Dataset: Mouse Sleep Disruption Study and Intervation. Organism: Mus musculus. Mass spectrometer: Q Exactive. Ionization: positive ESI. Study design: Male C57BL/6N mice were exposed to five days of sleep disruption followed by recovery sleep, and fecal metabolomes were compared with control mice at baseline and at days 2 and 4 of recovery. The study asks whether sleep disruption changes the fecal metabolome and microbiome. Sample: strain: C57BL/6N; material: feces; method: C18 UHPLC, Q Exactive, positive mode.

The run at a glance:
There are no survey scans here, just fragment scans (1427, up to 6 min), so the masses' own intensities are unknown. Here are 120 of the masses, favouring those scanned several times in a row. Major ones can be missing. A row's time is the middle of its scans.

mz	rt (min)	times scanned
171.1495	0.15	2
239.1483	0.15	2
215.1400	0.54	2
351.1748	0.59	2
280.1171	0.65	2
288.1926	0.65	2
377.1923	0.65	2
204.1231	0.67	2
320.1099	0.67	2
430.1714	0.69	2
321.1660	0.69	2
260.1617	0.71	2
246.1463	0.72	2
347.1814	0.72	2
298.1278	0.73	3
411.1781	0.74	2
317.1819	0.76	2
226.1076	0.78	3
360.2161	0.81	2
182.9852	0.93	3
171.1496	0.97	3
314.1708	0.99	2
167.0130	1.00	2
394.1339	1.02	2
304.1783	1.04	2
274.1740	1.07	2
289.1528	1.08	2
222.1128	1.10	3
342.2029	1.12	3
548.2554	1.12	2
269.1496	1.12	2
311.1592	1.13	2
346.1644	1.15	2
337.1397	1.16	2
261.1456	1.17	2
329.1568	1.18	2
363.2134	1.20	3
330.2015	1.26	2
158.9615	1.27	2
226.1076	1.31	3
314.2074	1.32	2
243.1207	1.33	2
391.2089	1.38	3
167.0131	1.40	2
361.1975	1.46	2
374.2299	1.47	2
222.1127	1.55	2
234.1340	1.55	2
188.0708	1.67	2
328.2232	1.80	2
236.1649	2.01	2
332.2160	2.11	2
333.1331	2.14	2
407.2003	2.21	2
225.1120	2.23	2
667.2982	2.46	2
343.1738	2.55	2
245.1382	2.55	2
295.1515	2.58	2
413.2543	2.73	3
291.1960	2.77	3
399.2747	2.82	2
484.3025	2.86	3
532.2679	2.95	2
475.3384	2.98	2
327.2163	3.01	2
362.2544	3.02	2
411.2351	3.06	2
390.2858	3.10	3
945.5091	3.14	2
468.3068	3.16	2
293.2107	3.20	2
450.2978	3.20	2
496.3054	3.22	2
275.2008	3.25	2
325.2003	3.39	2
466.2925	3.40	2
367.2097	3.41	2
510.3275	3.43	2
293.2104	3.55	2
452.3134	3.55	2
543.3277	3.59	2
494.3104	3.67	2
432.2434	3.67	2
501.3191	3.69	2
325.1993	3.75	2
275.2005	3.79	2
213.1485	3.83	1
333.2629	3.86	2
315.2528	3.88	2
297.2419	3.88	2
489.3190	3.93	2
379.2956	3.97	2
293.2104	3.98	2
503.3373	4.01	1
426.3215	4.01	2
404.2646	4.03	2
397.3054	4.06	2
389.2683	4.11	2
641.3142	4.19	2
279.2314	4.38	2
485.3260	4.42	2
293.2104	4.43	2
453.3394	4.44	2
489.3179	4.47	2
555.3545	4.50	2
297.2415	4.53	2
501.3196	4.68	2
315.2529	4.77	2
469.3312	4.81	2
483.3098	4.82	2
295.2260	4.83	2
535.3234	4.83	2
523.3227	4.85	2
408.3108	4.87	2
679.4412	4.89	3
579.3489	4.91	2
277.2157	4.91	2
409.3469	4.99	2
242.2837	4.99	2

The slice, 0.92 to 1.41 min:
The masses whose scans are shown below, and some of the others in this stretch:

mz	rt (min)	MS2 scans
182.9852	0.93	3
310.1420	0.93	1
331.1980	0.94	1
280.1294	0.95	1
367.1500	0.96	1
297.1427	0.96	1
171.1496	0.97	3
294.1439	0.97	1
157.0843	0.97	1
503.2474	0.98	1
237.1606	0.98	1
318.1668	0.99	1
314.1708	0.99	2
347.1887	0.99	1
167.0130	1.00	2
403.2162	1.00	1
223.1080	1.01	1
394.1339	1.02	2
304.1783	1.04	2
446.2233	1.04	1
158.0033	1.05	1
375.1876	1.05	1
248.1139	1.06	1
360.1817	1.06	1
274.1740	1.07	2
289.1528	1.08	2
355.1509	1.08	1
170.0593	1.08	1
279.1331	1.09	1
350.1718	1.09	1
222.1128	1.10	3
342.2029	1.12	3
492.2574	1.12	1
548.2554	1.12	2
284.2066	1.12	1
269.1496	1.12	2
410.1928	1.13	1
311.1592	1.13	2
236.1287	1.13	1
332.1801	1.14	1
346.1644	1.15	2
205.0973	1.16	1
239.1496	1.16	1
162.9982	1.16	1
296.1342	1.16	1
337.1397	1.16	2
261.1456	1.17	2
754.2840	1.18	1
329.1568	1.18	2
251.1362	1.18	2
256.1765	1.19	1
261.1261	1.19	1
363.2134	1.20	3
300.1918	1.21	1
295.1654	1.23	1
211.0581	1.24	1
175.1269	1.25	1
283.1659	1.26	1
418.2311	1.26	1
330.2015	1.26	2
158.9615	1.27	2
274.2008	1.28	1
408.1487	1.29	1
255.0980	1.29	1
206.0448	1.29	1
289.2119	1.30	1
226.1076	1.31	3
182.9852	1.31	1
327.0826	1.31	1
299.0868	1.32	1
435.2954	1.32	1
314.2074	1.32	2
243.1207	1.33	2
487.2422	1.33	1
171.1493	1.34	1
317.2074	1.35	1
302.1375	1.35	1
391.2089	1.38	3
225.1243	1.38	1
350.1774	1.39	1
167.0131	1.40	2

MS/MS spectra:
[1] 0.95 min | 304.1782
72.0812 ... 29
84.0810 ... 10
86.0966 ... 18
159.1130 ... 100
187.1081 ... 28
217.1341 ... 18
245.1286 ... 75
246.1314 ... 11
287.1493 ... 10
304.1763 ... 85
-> Tentative composition C15H22N5O2+. (p = 0.68).
Possible structures for C15H21N5O2 [M+H]+ (probability):
- N=C(N)NCCCC1NC(=O)C(Cc2ccccc2)NC1=O (35%)
- something else (65%)
Assigned peaks:
- m/z 72.0812 C4H10N+
- m/z 84.0810 C5H10N+
- m/z 86.0966 C5H12N+
- m/z 159.1130 C7H15N2O2+
- m/z 217.1341 C13H17N2O+ loss of C2H5N3O
- m/z 245.1286 C14H17N2O2+ loss of CH5N3
- m/z 287.1493 C15H19N4O2+ loss of NH3
- m/z 304.1763 C15H22N5O2+ (precursor)

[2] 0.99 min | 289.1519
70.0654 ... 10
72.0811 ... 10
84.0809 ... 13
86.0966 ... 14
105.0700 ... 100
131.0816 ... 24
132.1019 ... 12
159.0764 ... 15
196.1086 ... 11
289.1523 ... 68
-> Likely formula C14H22N2O3 ([M+Na]+, ion C14H22N2NaO3+). (p = 0.91). Likely class: Phenols. This ion alone may not settle the call.
Assigned peaks:
- m/z 70.0654 C4H8N+
- m/z 72.0811 C4H10N+
- m/z 84.0809 C5H10N+
- m/z 86.0966 C5H12N+
- m/z 105.0700 C8H9+
- m/z 131.0816 C5H11N2O2+
- m/z 132.1019 C6H14NO2+
- m/z 159.0764 C6H11N2O3+
- m/z 196.1086 C11H16O3+•
- m/z 289.1523 C14H22N2NaO3+ (precursor)

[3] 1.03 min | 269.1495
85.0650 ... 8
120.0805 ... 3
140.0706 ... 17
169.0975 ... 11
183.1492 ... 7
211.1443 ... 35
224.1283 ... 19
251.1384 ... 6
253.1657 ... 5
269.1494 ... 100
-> Tentative composition C13H21N2O4+. This scan alone may not settle the call. (p = 0.90).
Assigned peaks:
- m/z 85.0650 C5H9O+
- m/z 120.0805 C8H10N+
- m/z 140.0706 C7H10NO2+
- m/z 169.0975 C8H13N2O2+
- m/z 183.1492 C10H19N2O+ loss of C3H2O3
- m/z 211.1443 C11H19N2O2+ loss of C2H2O2
- m/z 224.1283 C12H18NO3+ loss of CH3NO
- m/z 251.1384 C13H19N2O3+ loss of H2O
- m/z 269.1494 C13H21N2O4+ (precursor)

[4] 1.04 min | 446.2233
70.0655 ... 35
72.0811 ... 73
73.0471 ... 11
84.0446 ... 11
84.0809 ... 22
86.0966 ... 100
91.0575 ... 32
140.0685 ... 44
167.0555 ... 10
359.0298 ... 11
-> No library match. No formula scored well. By mass alone: 86.0966 C5H12N+, 84.0809 C5H10N+, 84.0446 C4H6NO+, 72.0811 C4H10N+, 70.0655 C4H8N+.

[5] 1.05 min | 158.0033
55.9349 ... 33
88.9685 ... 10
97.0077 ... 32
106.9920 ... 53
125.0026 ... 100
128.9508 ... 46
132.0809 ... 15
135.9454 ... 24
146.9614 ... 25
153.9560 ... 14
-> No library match. No formula scored well.

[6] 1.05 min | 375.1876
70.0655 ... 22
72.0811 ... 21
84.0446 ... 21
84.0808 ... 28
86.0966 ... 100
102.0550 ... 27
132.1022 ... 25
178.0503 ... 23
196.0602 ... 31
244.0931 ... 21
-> Likely formula C15H26N4O7 ([M+H]+, ion C15H27N4O7+). (p = 0.84).
Assigned peaks:
- m/z 70.0655 C4H8N+
- m/z 72.0811 C4H10N+
- m/z 84.0446 C4H6NO+
- m/z 84.0808 C5H10N+
- m/z 86.0966 C5H12N+
- m/z 102.0550 C4H8NO2+
- m/z 132.1022 C6H14NO2+
- m/z 178.0503 C9H8NO3+
- m/z 196.0602 C9H10NO4+
- m/z 244.0931 C9H14N3O5+

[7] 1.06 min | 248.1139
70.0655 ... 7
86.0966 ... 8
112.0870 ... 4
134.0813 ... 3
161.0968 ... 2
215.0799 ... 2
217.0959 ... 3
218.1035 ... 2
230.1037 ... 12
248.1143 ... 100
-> Tentative composition C11H14N5O2+. This scan alone may not settle the call. (p = 0.73).
Assigned peaks:
- m/z 70.0655 C4H8N+
- m/z 112.0870 C5H10N3+
- m/z 215.0799 C10H9N5O+•
- m/z 217.0959 C10H11N5O+•
- m/z 218.1035 C10H12N5O+ loss of CH2O
- m/z 230.1037 C11H12N5O+ loss of H2O
- m/z 248.1143 C11H14N5O2+ (precursor)

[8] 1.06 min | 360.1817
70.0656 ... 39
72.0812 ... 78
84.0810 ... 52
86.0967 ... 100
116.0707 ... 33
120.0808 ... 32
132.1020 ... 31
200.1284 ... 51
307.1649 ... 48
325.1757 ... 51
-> Tentative composition C20H26NO5+. This scan alone may not settle the call. (p = 0.81).
Assigned peaks:
- m/z 70.0656 C4H8N+
- m/z 72.0812 C4H10N+
- m/z 84.0810 C5H10N+
- m/z 86.0967 C5H12N+
- m/z 116.0707 C5H10NO2+
- m/z 120.0808 C8H10N+
- m/z 132.1020 C6H14NO2+
- m/z 200.1284 C10H18NO3+

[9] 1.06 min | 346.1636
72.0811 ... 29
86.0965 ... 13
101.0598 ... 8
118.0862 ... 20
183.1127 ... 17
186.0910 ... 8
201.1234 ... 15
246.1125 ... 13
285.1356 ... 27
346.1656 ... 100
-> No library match. No formula scored well. By mass alone: 118.0862 C5H12NO2+, 101.0598 C5H9O2+, 86.0965 C5H12N+, 72.0811 C4H10N+.

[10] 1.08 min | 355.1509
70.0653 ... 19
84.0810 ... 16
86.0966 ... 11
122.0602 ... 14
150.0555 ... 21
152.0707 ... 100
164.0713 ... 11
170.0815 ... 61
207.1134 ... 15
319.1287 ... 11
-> Likely formula C16H22N2O7 ([M+H]+, ion C16H23N2O7+). (p = 0.81).
Assigned peaks:
- m/z 70.0653 C4H8N+
- m/z 84.0810 C5H10N+
- m/z 86.0966 C5H12N+
- m/z 122.0602 C7H8NO+
- m/z 150.0555 C8H8NO2+
- m/z 152.0707 C8H10NO2+
- m/z 164.0713 C9H10NO2+
- m/z 170.0815 C8H12NO3+
- m/z 207.1134 C11H15N2O2+
- m/z 319.1287 C16H19N2O5+ loss of 2 H2O

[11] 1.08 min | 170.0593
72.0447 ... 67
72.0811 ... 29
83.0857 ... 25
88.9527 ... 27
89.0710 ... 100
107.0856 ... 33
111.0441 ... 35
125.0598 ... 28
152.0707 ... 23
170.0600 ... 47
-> Ion formula C11H8NO+; adduct and structure open. Possibly formed in the source. Some main peaks are unassigned, so the spectrum may be mixed.

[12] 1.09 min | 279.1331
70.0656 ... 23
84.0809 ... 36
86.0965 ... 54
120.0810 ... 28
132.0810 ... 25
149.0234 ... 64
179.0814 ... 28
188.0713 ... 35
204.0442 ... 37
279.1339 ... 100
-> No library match. No formula scored well. By mass alone: 132.0810 C9H10N+, 120.0810 C8H10N+, 86.0965 C5H12N+, 84.0809 C5H10N+, 70.0656 C4H8N+.

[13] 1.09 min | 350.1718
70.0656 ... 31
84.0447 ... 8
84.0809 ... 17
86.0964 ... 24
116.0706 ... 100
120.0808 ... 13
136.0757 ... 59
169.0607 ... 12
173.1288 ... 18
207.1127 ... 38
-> [M+H]+ of C17H23N3O5; a weak lead is Ala-Tyr-Pro, CC(N)C(=O)NC(Cc1ccc(O)cc1)C(=O)N1CCCC1C(=O)O or something close to it. (p = 0.52). Likely class: Carboxylic acids and derivatives.
Possible structures for C17H23N3O5 [M+H]+ (probability):
- Ala-Tyr-Pro, CC(N)C(=O)NC(Cc1ccc(O)cc1)C(=O)N1CCCC1C(=O)O (10%)
- something else (90%)
Assigned peaks:
- m/z 70.0656 C4H8N+
- m/z 84.0447 C4H6NO+
- m/z 84.0809 C5H10N+
- m/z 86.0964 C5H12N+
- m/z 116.0706 C5H10NO2+
- m/z 120.0808 C8H10N+
- m/z 136.0757 C8H10NO+
- m/z 169.0607 C7H9N2O3+
- m/z 173.1288 C8H17N2O2+
- m/z 207.1127 C11H15N2O2+

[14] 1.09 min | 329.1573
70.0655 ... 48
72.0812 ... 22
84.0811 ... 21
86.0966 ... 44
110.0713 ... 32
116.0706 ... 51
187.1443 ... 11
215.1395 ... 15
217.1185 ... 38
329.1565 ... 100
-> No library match. Ranked ion formulas (unconfirmed): C12H21N6O5+ 0.18. By mass alone: 116.0706 C5H10NO2+, 110.0713 C5H8N3+, 86.0966 C5H12N+, 84.0811 C5H10N+, 72.0812 C4H10N+, 70.0655 C4H8N+.

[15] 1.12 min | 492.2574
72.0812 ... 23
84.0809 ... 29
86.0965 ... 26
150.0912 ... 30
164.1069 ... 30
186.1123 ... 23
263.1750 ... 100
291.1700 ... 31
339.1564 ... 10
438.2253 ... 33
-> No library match. No formula scored well. Neutral losses: 3 H2O to 438.2253. By mass alone: 86.0965 C5H12N+, 84.0809 C5H10N+, 72.0812 C4H10N+.

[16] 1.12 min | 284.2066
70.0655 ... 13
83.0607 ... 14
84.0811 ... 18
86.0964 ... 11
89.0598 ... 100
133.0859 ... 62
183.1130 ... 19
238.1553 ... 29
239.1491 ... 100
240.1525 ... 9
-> Likely formula C12H26O6 ([M+NH4]+, ion C12H30NO6+). (p = 0.86). Likely class: Organooxygen compounds. This scan alone may not settle the call.
Possible structures for C12H26O6 [M+NH4]+ (probability):
- 3,6,9,12,15-Pentaoxaheptadecan-1-ol, CCOCCOCCOCCOCCOCCO (49%)
- something else (51%)
Assigned peaks:
- m/z 89.0598 C4H9O2+
- m/z 239.1491 C10H23O6+ loss of C2H7N

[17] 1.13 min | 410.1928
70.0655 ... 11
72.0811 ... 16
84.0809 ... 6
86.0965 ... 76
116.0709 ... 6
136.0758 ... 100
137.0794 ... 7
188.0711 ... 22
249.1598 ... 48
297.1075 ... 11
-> Likely formula C19H27N3O7 ([M+H]+, ion C19H28N3O7+). (p = 0.95). Likely class: Polypeptides.
Possible structures for C19H27N3O7 [M+H]+ (probability):
- Leu-Tyr-Asp, CC(C)CC(N)C(=O)NC(Cc1ccc(O)cc1)C(=O)NC(CC(=O)O)C(=O)O (25%)
- Ile-Tyr-Asp, CCC(C)C(N)C(=O)NC(Cc1ccc(O)cc1)C(=O)NC(CC(=O)O)C(=O)O (6%)
- something else (69%)
Assigned peaks:
- m/z 70.0655 C4H8N+
- m/z 72.0811 C4H10N+
- m/z 84.0809 C5H10N+
- m/z 86.0965 C5H12N+
- m/z 116.0709 C5H10NO2+
- m/z 136.0758 C8H10NO+
- m/z 188.0711 C11H10NO2+
- m/z 249.1598 C14H21N2O2+
- m/z 297.1075 C13H17N2O6+

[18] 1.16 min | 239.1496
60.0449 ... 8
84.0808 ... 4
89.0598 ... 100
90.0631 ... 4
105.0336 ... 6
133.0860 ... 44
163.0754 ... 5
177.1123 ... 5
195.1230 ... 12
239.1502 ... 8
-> Likely pentaethylene glycol, OCCOCCOCCOCCOCCO or a close isomer (C10H22O6, [M+H]+). (p = 0.80). Likely class: Organooxygen compounds.
Possible structures for C10H22O6 [M+H]+ (probability):
- pentaethylene glycol, OCCOCCOCCOCCOCCO (40%)
- something else (60%)
Assigned peaks:
- m/z 89.0598 C4H9O2+
- m/z 105.0336 C7H5O+
- m/z 177.1123 C8H17O4+ loss of C2H6O2
- m/z 195.1230 C8H19O5+ loss of C2H4O
- m/z 239.1502 C10H23O6+ (precursor)

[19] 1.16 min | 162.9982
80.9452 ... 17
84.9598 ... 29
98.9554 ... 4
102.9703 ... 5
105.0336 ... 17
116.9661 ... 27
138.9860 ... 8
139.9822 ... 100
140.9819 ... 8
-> Likely inorganic or metal-containing ion. This scan alone may not settle the call. (p = 0.78)

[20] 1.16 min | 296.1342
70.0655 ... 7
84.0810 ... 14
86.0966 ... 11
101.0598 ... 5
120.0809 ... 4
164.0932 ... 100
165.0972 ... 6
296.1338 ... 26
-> [M+H]+ of C12H17N5O4; a weak lead is N6,N6-Dimethyladenosine, CN(C)c1ncnc2c1ncn2C1OC(CO)C(O)C1O or something close to it. (p = 0.64). Likely class: Purine nucleosides.
Assigned peaks:
- m/z 70.0655 C4H8N+
- m/z 84.0810 C5H10N+
- m/z 86.0966 C5H12N+
- m/z 101.0598 C5H9O2+
- m/z 120.0809 C8H10N+
- m/z 164.0932 C7H10N5+
- m/z 296.1338 C12H18N5O4+ (precursor)

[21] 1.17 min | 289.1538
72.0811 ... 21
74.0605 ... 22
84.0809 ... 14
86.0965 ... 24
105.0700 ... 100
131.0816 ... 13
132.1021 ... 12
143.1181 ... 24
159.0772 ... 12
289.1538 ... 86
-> Tentative composition C14H22N2NaO3+. This ion alone may not settle the call. (p = 0.59).
Assigned peaks:
- m/z 72.0811 C4H10N+
- m/z 74.0605 C3H8NO+
- m/z 84.0809 C5H10N+
- m/z 86.0965 C5H12N+
- m/z 105.0700 C8H9+
- m/z 131.0816 C5H11N2O2+
- m/z 132.1021 C6H14NO2+
- m/z 143.1181 C7H15N2O+
- m/z 289.1538 C14H22N2NaO3+ (precursor)

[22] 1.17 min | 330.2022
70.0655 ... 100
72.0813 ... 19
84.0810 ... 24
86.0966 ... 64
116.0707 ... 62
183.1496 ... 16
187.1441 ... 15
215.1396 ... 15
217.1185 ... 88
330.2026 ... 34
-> [M+H]+ of C15H27N3O5; a weak lead is Ile-Pro-Thr, CCC(C)C(N)C(=O)N1CCCC1C(=O)NC(C(=O)O)C(C)O or something close to it. (p = 0.58). Likely class: Carboxylic acids and derivatives.
Assigned peaks:
- m/z 70.0655 C4H8N+
- m/z 72.0813 C4H10N+
- m/z 84.0810 C5H10N+
- m/z 86.0966 C5H12N+
- m/z 116.0707 C5H10NO2+
- m/z 183.1496 C10H19N2O+
- m/z 187.1441 C9H19N2O2+
- m/z 215.1396 C10H19N2O3+
- m/z 217.1185 C9H17N2O4+
- m/z 330.2026 C15H28N3O5+ (precursor)

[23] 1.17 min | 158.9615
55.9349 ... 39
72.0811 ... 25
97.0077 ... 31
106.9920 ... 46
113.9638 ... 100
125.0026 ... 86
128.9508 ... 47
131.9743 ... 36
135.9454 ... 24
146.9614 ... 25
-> Likely salt cluster ion. (p = 0.80)

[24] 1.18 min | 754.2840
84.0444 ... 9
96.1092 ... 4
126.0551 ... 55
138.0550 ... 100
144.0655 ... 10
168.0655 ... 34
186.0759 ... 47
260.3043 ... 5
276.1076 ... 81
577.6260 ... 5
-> [M+H-H2O]+ of C30H49N3O20; a weak lead is CC(=O)NC1C(OC2C(CO)OC(O)C(NC(C)=O)C2OC(C)C(=O)O)OC(CO)C(OC2OC(CO)C(O)C(OC(C)C(=O)O)C2NC(C)=O)C1O or something close to it. (p = 0.52). Likely class: Organooxygen compounds.
Possible structures for C30H49N3O20 [M+H-H2O]+ (probability):
- CC(=O)NC1C(OC2C(CO)OC(O)C(NC(C)=O)C2OC(C)C(=O)O)OC(CO)C(OC2OC(CO)C(O)C(OC(C)C(=O)O)C2NC(C)=O)C1O (23%)
- something else (77%)
Assigned peaks:
- m/z 84.0444 C4H6NO+
- m/z 126.0551 C6H8NO2+
- m/z 138.0550 C7H8NO2+
- m/z 144.0655 C6H10NO3+
- m/z 168.0655 C8H10NO3+
- m/z 186.0759 C8H12NO4+
- m/z 276.1076 C11H18NO7+

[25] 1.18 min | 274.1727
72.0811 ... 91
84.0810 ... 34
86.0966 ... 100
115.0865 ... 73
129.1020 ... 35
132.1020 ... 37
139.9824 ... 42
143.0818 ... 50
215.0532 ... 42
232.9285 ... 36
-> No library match. No formula scored well. By mass alone: 132.1020 C6H14NO2+, 86.0966 C5H12N+, 72.0811 C4H10N+.

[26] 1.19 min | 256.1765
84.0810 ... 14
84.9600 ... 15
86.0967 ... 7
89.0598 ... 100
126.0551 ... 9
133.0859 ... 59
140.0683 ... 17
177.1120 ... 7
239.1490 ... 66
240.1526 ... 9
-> Comes out with scan 18, and the two masses fit one molecule, C10H22O6, as [M+H]+ there and [M+NH4]+ here. Likely pentaethylene glycol, OCCOCCOCCOCCOCCO (C10H22O6, [M+NH4]+). (p = 0.79). Likely class: Organooxygen compounds.
Possible structures for C10H22O6 [M+NH4]+ (probability):
- pentaethylene glycol, OCCOCCOCCOCCOCCO (79%)
- something else (21%)
Assigned peaks:
- m/z 89.0598 C4H9O2+
- m/z 177.1120 C8H17O4+
- m/z 239.1490 C10H23O6+ loss of NH3

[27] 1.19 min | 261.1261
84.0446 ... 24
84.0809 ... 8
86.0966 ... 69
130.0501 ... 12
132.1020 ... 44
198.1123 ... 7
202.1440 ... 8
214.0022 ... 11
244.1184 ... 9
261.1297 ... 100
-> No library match. Ranked ion formulas (unconfirmed): C11H21N2O3S+ 0.33. By mass alone: 132.1020 C6H14NO2+, 130.0501 C5H8NO3+, 86.0966 C5H12N+, 84.0809 C5H10N+, 84.0446 C4H6NO+.

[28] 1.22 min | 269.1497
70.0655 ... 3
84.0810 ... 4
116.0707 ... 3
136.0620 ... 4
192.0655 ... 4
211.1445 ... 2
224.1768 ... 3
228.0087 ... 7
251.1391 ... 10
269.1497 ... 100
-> Tentative composition C13H21N2O4+. (p = 0.53).
Assigned peaks:
- m/z 70.0655 C4H8N+
- m/z 84.0810 C5H10N+
- m/z 116.0707 C5H10NO2+
- m/z 192.0655 C10H10NO3+
- m/z 211.1445 C11H19N2O2+ loss of C2H2O2
- m/z 251.1391 C13H19N2O3+ loss of H2O
- m/z 269.1497 C13H21N2O4+ (precursor)

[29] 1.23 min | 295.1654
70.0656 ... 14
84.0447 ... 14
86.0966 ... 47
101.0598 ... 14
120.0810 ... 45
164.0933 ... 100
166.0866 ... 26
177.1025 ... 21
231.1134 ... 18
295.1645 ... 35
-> Ion formula C15H23N2O4+; adduct and structure open. (p = 1.00). Likely class: Carboxylic acids and derivatives.
Assigned peaks:
- m/z 70.0656 C4H8N+
- m/z 84.0447 C4H6NO+
- m/z 86.0966 C5H12N+
- m/z 101.0598 C5H9O2+
- m/z 120.0810 C8H10N+
- m/z 166.0866 C9H12NO2+
- m/z 177.1025 C10H13N2O+
- m/z 231.1134 C13H15N2O2+
- m/z 295.1645 C15H23N2O4+ (precursor)

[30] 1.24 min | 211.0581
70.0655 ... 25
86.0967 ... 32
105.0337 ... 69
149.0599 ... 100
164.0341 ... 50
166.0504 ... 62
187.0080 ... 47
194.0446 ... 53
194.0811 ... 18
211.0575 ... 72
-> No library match. No formula scored well.

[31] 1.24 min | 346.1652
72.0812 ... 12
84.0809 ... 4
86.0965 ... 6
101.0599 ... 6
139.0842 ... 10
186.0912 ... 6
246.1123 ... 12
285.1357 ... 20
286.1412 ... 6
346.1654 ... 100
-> Tentative composition C19H24NO5+. (p = 0.62).
Assigned peaks:
- m/z 72.0812 C4H10N+
- m/z 84.0809 C5H10N+
- m/z 86.0965 C5H12N+
- m/z 101.0599 C5H9O2+
- m/z 186.0912 C12H12NO+
- m/z 246.1123 C14H16NO3+
- m/z 285.1357 C17H19NO3+•
- m/z 346.1654 C19H24NO5+ (precursor)

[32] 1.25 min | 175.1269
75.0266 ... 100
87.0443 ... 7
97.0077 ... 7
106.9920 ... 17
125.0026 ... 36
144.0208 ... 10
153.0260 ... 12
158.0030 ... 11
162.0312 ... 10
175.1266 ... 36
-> Tentative composition C8H19N2S+. (p = 0.73).
Possible structures for C8H18N2S [M+H]+ (probability):
- N-(2-methylsulfanylethyl)piperidin-4-amine, CSCCNC1CCNCC1 (39%)
- something else (61%)
Assigned peaks:
- m/z 75.0266 C3H7S+
- m/z 175.1266 C8H19N2S+ (precursor)

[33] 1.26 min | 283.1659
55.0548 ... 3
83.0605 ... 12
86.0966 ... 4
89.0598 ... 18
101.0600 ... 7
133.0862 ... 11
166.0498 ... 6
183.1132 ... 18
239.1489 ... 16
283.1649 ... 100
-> Tentative composition C14H23N2O4+. This scan alone may not settle the call. (p = 0.72).
Assigned peaks:
- m/z 55.0548 C4H7+
- m/z 83.0605 C4H7N2+
- m/z 86.0966 C5H12N+
- m/z 101.0600 C5H9O2+
- m/z 166.0498 C8H8NO3+
- m/z 183.1132 C9H15N2O2+
- m/z 283.1649 C14H23N2O4+ (precursor)

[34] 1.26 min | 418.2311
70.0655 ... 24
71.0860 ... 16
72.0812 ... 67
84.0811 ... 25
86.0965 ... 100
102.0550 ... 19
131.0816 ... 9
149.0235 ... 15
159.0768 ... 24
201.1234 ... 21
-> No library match. No formula scored well. By mass alone: 159.0768 C6H11N2O3+, 131.0816 C5H11N2O2+, 102.0550 C4H8NO2+, 86.0965 C5H12N+, 84.0811 C5H10N+, 72.0812 C4H10N+, 71.0860 C5H11+, 70.0655 C4H8N+.

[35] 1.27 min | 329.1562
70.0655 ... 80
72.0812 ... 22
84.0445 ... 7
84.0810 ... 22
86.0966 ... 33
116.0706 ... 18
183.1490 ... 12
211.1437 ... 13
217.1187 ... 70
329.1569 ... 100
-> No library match. No formula scored well. By mass alone: 116.0706 C5H10NO2+, 86.0966 C5H12N+, 84.0810 C5H10N+, 84.0445 C4H6NO+, 72.0812 C4H10N+, 70.0655 C4H8N+.

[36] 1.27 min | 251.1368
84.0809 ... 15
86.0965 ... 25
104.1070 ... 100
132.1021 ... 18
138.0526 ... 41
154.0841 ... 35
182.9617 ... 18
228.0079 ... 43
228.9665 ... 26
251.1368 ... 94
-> Likely formula C11H20N2O3 ([M+Na]+, ion C11H20N2NaO3+). (p = 0.84). Likely class: Carboxylic acids and derivatives. This scan alone may not settle the call.
Assigned peaks:
- m/z 84.0809 C5H10N+
- m/z 86.0965 C5H12N+
- m/z 104.1070 C5H14NO+
- m/z 132.1021 C6H14NO2+
- m/z 138.0526 C5H9NNaO2+
- m/z 154.0841 C6H13NNaO2+ loss of C5H7NO
- m/z 251.1368 C11H20N2NaO3+ (precursor)

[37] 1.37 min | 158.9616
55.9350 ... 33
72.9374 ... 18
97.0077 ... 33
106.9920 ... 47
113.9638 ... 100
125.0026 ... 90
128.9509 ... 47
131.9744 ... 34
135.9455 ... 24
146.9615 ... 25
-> Likely salt cluster ion. (p = 0.80)

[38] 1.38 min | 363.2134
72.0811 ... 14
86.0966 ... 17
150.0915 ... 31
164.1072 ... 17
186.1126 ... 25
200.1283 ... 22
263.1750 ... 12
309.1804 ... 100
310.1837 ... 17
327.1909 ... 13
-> Likely formula C16H30N2O7 ([M+H]+, ion C16H31N2O7+). (p = 0.74).
Assigned peaks:
- m/z 72.0811 C4H10N+
- m/z 86.0966 C5H12N+
- m/z 150.0915 C9H12NO+
- m/z 164.1072 C10H14NO+
- m/z 186.1126 C9H16NO3+
- m/z 200.1283 C10H18NO3+
- m/z 263.1750 C15H23N2O2+
- m/z 309.1804 C16H25N2O4+ loss of 3 H2O
- m/z 327.1909 C16H27N2O5+ loss of 2 H2O

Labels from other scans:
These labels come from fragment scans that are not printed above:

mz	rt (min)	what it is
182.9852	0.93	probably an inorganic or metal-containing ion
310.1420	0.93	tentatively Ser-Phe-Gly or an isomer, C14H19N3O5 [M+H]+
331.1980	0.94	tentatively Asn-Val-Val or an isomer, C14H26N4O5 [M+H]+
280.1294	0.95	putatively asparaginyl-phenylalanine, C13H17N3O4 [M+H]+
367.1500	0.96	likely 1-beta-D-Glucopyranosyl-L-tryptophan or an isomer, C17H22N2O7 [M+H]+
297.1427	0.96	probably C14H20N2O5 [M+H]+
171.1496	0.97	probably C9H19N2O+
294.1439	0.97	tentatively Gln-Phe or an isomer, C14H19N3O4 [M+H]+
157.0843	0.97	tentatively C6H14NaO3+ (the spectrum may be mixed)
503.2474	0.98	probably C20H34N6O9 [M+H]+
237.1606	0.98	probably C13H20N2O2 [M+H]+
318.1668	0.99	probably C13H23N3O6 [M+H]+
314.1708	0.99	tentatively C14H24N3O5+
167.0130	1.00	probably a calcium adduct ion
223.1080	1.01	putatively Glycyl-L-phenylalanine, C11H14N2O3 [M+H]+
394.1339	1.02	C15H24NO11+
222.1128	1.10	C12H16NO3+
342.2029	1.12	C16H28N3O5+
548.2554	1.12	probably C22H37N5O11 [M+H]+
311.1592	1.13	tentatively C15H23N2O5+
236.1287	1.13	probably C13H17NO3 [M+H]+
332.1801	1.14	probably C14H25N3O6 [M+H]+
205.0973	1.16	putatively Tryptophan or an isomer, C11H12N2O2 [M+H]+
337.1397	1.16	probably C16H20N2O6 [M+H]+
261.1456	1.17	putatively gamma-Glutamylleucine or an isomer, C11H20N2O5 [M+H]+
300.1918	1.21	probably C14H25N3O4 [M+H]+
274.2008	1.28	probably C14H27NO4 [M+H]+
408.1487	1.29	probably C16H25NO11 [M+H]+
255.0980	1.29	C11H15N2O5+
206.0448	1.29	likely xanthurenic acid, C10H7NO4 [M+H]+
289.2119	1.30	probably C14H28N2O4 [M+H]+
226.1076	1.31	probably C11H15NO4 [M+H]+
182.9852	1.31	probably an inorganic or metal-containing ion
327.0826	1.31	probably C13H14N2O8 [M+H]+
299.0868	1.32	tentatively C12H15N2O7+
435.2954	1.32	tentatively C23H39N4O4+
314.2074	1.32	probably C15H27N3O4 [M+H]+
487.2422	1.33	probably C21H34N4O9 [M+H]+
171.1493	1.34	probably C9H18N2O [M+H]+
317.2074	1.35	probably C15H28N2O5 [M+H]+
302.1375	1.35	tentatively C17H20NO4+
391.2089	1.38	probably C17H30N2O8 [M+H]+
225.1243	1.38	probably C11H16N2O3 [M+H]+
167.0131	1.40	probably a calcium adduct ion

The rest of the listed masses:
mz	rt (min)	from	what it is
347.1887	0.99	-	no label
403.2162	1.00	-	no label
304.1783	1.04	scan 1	tentatively C15H22N5O2+
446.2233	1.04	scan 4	no label
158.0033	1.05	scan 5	no label
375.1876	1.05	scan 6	probably C15H26N4O7 [M+H]+
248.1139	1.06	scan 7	tentatively C11H14N5O2+
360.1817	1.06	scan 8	tentatively C20H26NO5+
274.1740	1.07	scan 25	no label
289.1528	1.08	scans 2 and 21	probably C14H22N2O3 [M+Na]+
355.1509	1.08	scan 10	probably C16H22N2O7 [M+H]+
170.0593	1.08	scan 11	probably C11H8NO+ (the spectrum may be mixed)
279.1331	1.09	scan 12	no label
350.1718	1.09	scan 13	tentatively Ala-Tyr-Pro or an isomer, C17H23N3O5 [M+H]+
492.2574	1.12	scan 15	no label
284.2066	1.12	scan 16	probably C12H26O6 [M+NH4]+
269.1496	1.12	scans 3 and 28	tentatively C13H21N2O4+
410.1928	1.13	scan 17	probably C19H27N3O7 [M+H]+
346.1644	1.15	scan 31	tentatively C19H24NO5+
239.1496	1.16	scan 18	likely pentaethylene glycol or an isomer, C10H22O6 [M+H]+, usually a lab contaminant
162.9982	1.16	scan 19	probably an inorganic or metal-containing ion
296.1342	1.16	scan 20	tentatively N6,N6-Dimethyladenosine or an isomer, C12H17N5O4 [M+H]+
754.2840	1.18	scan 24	tentatively CC(=O)NC1C(OC2C(CO)OC(O)C(NC(C)=O)C2OC(C)C(=O)O)OC(CO)C(OC2OC(CO)C(O)C(OC(C)C(=O)O)C2NC(C)=O)C1O or an isomer, C30H49N3O20 [M+H-H2O]+
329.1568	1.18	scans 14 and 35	no label
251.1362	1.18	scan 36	probably C11H20N2O3 [M+Na]+
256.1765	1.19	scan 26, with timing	probably [M+NH4]+ of the molecule that gives 239.1496 (likely pentaethylene glycol or an isomer), usually a lab contaminant
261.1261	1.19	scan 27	no label
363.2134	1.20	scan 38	probably C16H30N2O7 [M+H]+
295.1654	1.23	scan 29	C15H23N2O4+
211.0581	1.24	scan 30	no label
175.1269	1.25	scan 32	tentatively C8H19N2S+
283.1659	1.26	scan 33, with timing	probably [M+H-NH3]+ of the molecule that gives 300.1918 (C14H25N3O4)
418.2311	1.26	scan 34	no label
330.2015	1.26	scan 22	tentatively Ile-Pro-Thr or an isomer, C15H27N3O5 [M+H]+
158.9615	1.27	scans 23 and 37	probably a salt cluster ion
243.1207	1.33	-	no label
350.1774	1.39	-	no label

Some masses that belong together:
- At 1.16 min, 2 masses probably come from one molecule, likely pentaethylene glycol or an isomer (C10H22O6), usually a lab contaminant: 239.1496 [M+H]+ and 256.1765 [M+NH4]+.
- At 1.21 min, 2 masses probably come from one molecule, C14H25N3O4: 300.1918 [M+H]+ and 283.1659 [M+H-NH3]+.